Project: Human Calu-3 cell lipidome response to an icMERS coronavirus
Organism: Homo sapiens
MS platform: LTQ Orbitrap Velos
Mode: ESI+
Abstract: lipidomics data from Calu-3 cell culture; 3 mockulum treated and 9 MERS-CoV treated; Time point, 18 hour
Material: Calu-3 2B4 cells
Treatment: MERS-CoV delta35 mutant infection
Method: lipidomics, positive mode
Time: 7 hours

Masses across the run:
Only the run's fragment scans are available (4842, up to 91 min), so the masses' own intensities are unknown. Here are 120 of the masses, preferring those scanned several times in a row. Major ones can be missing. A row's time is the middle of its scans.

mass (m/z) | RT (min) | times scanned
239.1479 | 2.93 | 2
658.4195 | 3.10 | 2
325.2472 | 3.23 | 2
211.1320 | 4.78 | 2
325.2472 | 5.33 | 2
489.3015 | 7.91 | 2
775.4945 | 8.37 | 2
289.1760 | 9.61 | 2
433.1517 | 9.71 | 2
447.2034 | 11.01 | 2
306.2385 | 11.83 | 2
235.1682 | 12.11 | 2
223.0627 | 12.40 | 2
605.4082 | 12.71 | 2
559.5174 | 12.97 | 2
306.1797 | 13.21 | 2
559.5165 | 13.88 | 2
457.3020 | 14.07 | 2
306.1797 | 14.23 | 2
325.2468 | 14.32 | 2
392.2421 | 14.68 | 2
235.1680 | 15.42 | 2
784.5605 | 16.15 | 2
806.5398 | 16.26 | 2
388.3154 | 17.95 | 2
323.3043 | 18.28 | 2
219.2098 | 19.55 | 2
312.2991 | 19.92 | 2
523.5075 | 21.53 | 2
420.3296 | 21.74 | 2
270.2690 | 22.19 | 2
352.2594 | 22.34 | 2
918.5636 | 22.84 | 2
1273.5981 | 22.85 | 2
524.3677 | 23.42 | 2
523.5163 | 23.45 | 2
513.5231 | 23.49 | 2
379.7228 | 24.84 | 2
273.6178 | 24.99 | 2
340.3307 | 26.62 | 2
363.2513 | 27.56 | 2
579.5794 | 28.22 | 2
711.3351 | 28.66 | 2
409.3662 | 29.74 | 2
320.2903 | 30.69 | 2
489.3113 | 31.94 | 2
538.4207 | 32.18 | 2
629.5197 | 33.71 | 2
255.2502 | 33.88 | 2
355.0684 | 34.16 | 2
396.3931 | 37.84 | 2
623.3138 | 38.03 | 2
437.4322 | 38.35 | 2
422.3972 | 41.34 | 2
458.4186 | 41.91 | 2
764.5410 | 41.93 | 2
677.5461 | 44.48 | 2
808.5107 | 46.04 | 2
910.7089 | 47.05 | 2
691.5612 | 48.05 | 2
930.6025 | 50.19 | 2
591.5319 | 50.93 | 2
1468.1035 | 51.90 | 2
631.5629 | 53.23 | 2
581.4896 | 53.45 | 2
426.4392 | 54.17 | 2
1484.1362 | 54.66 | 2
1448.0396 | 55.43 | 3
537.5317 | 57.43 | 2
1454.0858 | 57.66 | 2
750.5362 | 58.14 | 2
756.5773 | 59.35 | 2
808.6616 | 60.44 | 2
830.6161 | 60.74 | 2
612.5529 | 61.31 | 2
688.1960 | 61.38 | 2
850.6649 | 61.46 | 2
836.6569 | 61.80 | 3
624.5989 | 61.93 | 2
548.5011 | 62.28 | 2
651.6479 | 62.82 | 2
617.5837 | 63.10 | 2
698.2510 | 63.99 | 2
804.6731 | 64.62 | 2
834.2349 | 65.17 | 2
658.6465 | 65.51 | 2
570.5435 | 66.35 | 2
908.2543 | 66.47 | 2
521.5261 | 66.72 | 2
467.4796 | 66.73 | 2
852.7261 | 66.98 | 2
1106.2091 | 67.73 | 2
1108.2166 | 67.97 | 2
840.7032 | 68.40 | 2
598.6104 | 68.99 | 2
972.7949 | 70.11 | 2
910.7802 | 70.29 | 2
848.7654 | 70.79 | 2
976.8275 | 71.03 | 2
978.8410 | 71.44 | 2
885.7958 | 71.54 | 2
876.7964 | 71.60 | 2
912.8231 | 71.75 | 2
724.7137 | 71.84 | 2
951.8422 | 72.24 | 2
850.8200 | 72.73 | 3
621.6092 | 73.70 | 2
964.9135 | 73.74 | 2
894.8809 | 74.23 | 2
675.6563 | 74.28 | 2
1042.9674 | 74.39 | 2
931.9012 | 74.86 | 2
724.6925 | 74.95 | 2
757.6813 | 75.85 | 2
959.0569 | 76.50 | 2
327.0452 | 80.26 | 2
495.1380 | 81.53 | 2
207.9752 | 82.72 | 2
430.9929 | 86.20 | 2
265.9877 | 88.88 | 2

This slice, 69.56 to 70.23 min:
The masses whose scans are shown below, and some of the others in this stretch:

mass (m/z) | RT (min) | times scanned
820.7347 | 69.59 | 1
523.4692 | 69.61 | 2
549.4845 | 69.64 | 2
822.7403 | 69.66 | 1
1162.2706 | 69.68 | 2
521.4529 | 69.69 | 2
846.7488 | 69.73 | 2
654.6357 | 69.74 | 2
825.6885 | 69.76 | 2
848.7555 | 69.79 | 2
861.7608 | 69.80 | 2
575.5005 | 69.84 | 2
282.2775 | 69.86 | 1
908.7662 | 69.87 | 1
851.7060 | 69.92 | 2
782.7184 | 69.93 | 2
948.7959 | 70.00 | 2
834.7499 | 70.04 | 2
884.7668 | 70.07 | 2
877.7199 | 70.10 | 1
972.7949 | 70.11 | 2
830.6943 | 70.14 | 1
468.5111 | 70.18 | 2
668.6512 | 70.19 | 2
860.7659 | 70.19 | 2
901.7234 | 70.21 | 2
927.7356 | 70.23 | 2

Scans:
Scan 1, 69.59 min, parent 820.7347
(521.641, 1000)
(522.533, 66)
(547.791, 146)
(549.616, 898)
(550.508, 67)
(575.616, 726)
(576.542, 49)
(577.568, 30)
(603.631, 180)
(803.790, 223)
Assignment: Ion formula probably C51H98NO6+. This scan alone may not settle the call.

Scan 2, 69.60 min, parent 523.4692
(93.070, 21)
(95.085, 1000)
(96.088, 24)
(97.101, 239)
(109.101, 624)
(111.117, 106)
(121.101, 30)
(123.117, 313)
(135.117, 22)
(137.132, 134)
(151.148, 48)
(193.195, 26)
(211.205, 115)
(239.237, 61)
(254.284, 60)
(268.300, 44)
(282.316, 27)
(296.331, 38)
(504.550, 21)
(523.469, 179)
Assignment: Ion formula probably C33H63O4+.
Annotated peaks: 95.085: C7H11+ | 97.101: C7H13+ | 109.101: C8H13+ | 111.117: C8H15+ | 123.117: C9H15+ | 137.132: C10H17+ | 151.148: C11H19+ | 211.205: C14H27O+ | 239.237: C16H31O+ | 523.469: C33H63O4+ precursor

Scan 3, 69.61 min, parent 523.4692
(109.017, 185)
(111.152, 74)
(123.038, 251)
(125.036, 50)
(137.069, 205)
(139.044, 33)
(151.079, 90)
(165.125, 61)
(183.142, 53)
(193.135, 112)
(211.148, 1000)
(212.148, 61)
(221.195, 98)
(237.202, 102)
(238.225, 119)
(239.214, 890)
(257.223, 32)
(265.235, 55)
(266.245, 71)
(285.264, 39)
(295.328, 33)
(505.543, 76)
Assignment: The ion is C33H63O4+. This scan alone may not settle the call.

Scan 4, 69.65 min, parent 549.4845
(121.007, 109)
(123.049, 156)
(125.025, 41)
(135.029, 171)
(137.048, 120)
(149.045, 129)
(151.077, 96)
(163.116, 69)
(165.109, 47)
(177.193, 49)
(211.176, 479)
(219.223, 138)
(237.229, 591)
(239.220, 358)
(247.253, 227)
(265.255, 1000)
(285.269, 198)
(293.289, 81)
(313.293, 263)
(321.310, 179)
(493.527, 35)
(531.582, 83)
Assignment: The ion is C35H65O4+. This scan alone may not settle the call.

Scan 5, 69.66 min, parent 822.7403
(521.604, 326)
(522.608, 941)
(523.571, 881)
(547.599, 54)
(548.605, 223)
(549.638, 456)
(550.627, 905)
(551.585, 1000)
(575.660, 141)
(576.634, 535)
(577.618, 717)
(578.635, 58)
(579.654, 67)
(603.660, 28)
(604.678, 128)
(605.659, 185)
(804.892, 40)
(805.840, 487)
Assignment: Ion formula probably C51H98NO6+. The selected precursor is its M+2 isotope peak.

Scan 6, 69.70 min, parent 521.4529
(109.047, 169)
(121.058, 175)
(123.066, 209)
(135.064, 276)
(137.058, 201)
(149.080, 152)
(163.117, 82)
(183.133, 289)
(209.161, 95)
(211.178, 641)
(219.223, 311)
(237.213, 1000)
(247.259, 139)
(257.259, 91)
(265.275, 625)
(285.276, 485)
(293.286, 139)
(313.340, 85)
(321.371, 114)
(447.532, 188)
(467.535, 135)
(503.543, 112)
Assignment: The ion is C33H61O4+. This scan alone may not settle the call. Much of the strong signal is not assigned to this ion.

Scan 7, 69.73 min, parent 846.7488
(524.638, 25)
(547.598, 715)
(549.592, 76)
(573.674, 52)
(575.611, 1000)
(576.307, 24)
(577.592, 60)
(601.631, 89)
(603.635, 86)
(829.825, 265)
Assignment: Ion formula probably C53H100NO6+.
Annotated peaks: 575.611: C40H79O+ | 577.592: C39H77O2+

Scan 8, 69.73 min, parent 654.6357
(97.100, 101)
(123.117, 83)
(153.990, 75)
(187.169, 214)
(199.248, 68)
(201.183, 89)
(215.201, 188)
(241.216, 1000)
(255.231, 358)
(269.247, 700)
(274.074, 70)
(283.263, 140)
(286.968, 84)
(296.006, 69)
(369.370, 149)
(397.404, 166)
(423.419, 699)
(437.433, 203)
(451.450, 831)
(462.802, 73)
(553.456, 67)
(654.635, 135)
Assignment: Ion formula probably C41H84NO4+. Confidence 0.86.
Annotated peaks: 97.100: C7H13+ | 123.117: C9H15+ | 187.169: C11H23O2+ | 215.201: C13H27O2+ | 241.216: C15H29O2+ | 255.231: C16H31O2+ | 269.247: C17H33O2+ | 283.263: C18H35O2+ | 397.404: C26H53O2+ | 423.419: C28H55O2+ | 437.433: C29H57O2+ | 451.450: C30H59O2+ | 654.635: C41H84NO4+ precursor

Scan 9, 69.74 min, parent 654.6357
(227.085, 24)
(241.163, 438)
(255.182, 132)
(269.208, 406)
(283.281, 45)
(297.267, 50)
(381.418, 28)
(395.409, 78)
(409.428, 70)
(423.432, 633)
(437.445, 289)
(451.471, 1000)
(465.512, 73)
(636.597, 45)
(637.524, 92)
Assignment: The ion is C41H84NO4+. This scan alone may not settle the call.

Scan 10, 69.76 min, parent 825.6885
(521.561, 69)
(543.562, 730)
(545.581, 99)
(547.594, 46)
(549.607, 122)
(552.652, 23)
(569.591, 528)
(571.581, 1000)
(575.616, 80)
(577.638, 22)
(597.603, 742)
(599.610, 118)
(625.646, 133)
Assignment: The ion is C51H94NaO6+. This scan alone may not settle the call.

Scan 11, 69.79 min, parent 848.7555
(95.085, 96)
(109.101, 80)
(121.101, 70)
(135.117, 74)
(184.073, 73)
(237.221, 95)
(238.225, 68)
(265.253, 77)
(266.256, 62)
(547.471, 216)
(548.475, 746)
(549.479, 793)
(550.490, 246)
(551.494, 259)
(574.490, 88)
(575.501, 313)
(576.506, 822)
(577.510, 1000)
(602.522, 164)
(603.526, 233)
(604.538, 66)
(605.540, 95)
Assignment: Ion formula probably C53H100NO6+. The selected precursor is its M+2 isotope peak.

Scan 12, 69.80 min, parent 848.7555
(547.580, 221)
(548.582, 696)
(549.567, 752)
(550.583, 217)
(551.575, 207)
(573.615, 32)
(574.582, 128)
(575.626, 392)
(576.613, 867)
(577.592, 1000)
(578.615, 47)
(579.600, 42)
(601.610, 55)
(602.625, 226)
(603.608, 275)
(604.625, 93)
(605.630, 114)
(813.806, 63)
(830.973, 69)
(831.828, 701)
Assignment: The ion is C53H100NO6+. The selected precursor is its M+2 isotope peak.

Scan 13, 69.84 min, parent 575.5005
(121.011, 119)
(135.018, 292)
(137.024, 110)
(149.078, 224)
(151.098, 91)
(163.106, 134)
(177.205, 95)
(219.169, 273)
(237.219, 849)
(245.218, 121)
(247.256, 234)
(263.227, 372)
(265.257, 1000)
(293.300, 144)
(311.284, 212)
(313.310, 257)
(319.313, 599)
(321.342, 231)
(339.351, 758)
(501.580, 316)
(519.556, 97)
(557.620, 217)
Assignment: Ion formula probably C37H67O4+. This scan alone may not settle the call.

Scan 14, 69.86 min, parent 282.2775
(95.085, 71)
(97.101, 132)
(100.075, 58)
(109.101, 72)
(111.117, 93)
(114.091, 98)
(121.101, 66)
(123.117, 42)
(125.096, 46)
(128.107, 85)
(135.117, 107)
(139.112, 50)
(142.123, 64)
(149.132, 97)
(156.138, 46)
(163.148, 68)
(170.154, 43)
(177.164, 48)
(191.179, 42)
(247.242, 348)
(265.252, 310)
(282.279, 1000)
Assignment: A weak lead: FA 18:1 amide, C18H35NO, [M+H]+. Confidence 0.61.
Annotated peaks: 95.085: C7H11+ | 97.101: C7H13+ | 100.075: C5H10NO+ | 109.101: C8H13+ | 111.117: C8H15+ | 114.091: C6H12NO+ | 121.101: C9H13+ | 123.117: C9H15+ | 125.096: C8H13O+ | 128.107: C7H14NO+ | 135.117: C10H15+ | 139.112: C9H15O+ | 142.123: C8H16NO+ | 149.132: C11H17+ | 156.138: C9H18NO+ | 170.154: C10H20NO+ | 247.242: C18H31+ (loss of H2O + NH3) | 265.252: C18H33O+ (loss of NH3) | 282.279: C18H36NO+ precursor

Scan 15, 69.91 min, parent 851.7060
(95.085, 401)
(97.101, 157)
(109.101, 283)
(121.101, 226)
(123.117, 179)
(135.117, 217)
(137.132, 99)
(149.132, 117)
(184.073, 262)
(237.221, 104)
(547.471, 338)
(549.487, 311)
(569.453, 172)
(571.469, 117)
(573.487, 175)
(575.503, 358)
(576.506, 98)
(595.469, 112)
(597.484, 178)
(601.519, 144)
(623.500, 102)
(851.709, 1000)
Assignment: Fragments with one fitting formula: 149.132 C11H17+, 137.132 C10H17+, 135.117 C10H15+, 123.117 C9H15+, 121.101 C9H13+, 109.101 C8H13+, 97.101 C7H13+, 95.085 C7H11+.

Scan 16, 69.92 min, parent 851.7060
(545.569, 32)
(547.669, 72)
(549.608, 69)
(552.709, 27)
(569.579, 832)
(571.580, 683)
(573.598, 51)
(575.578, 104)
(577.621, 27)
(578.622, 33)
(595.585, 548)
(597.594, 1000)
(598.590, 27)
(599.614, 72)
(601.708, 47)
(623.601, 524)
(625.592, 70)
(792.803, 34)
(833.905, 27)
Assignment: Ion formula probably C53H96NaO6+. This scan alone may not settle the call.

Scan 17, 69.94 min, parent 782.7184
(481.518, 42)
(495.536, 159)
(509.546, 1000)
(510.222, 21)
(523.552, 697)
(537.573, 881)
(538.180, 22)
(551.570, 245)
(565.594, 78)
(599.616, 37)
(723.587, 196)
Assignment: Ion formula probably C48H96NO6+.

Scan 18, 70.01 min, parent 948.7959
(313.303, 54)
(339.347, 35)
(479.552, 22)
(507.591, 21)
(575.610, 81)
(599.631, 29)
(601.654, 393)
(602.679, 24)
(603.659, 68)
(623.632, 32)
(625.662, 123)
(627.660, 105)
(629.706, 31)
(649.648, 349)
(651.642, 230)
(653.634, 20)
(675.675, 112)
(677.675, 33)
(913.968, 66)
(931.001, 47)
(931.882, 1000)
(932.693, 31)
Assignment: Ion formula probably C61H106NO6+.

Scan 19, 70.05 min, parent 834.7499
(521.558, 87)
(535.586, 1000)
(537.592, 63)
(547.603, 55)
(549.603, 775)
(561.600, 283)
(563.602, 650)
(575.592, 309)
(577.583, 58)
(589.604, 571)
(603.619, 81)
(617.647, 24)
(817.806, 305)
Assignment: Ion formula probably C52H100NO6+. This scan alone may not settle the call.

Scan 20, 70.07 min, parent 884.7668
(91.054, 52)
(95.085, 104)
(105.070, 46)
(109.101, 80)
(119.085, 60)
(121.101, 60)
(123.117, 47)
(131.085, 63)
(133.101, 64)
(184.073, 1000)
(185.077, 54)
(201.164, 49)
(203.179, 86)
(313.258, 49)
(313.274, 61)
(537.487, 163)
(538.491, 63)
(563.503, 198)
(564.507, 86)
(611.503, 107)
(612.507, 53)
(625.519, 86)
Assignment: Fragments with one fitting formula: 133.101 C10H13+, 131.085 C10H11+, 121.101 C9H13+, 119.085 C9H11+, 109.101 C8H13+, 95.085 C7H11+, 91.054 C7H7+.

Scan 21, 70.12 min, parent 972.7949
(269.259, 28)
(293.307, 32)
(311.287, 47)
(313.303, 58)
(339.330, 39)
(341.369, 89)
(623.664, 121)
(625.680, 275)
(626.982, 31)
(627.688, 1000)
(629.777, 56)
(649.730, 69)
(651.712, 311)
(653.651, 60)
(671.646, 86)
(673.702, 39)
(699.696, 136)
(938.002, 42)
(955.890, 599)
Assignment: Ion formula probably C63H106NO6+.

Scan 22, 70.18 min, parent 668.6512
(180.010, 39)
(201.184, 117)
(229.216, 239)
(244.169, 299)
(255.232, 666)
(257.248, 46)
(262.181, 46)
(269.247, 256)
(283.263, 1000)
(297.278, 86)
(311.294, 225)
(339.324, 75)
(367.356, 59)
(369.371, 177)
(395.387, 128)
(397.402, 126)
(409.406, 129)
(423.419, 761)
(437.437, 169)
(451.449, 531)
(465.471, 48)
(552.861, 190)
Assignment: [M+NH4]+ of C42H82O4; a weak lead is 1-O-pentadecan-7-yl 12-O-pentadecan-8-yl dodecanedioate, CCCCCCCCC(CCCCCC)OC(=O)CCCCCCCCCCC(=O)OC(CCCCCCC)CCCCCCC or something close to it. Confidence 0.52. Class: Fatty Acyls.
Annotated peaks: 201.184: C12H25O2+ | 229.216: C14H29O2+ | 255.232: C16H31O2+ | 257.248: C16H33O2+ | 269.247: C17H33O2+ | 283.263: C18H35O2+ | 297.278: C19H37O2+ | 311.294: C20H39O2+ | 367.356: C24H47O2+ | 369.371: C24H49O2+ | 395.387: C26H51O2+ | 397.402: C26H53O2+ | 423.419: C28H55O2+ | 437.437: C29H57O2+ | 451.449: C30H59O2+

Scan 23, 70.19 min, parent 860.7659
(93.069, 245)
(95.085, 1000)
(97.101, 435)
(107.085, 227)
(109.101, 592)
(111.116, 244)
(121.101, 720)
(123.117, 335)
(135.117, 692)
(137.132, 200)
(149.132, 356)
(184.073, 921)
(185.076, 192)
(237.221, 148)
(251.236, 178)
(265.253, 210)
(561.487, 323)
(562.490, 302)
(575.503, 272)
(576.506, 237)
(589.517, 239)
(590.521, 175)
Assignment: triacylglycerol; TG 51:3; C54H98O6; [M+NH4]+. Sum composition; the individual chains are not resolved.
Annotated peaks: 93.069: C7H9+ | 95.085: C7H11+ | 97.101: C7H13+ | 107.085: C8H11+ | 109.101: C8H13+ | 111.116: C8H15+ | 121.101: C9H13+ | 123.117: C9H15+ | 135.117: C10H15+ | 137.132: C10H17+ | 149.132: C11H17+ | 237.221: C16H29O+ | 251.236: C17H31O+ | 265.253: C18H33O+ | 561.487: C36H65O4+ | 575.503: C37H67O4+ | 589.517: C38H69O4+

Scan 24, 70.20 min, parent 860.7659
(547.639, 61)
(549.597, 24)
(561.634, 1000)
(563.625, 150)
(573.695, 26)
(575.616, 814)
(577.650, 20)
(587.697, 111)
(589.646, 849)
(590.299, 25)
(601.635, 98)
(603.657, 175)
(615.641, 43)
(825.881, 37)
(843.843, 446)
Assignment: The ion is C54H102NO6+. This scan alone may not settle the call.

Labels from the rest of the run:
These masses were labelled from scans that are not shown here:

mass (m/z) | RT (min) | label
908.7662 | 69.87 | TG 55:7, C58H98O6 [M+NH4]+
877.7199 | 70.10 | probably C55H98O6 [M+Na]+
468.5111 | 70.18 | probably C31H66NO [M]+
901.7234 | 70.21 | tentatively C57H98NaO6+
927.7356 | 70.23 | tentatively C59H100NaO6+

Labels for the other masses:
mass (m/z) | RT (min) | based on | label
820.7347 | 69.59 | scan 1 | tentatively C51H98NO6+
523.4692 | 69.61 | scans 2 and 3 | tentatively C33H63O4+
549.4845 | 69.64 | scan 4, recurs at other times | probably C35H65O4+ (perhaps background, or a peak's tail)
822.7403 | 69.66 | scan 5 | perhaps an isotope peak of C51H98NO6+
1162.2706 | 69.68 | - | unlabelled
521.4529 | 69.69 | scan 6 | probably C33H61O4+ (the spectrum may be mixed)
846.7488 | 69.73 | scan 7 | tentatively C53H100NO6+
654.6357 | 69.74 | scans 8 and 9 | tentatively C41H84NO4+
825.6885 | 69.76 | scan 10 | probably C51H94NaO6+
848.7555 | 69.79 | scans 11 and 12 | perhaps an isotope peak of C53H100NO6+
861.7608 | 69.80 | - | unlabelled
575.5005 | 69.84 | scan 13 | tentatively C37H67O4+
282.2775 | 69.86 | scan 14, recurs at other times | tentatively FA 18:1 amide, C18H35NO [M+H]+, usually a lab contaminant (perhaps background, or a peak's tail)
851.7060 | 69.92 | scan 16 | tentatively C53H96NaO6+
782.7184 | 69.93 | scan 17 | tentatively C48H96NO6+
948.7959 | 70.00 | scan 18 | tentatively C61H106NO6+
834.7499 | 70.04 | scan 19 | tentatively C52H100NO6+
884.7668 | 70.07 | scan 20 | unlabelled
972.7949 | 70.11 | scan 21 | tentatively C63H106NO6+
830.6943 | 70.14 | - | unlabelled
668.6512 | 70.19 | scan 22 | tentatively 1-O-pentadecan-7-yl 12-O-pentadecan-8-yl dodecanedioate or an isomer, C42H82O4 [M+NH4]+
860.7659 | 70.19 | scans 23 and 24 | TG 51:3, C54H98O6 [M+NH4]+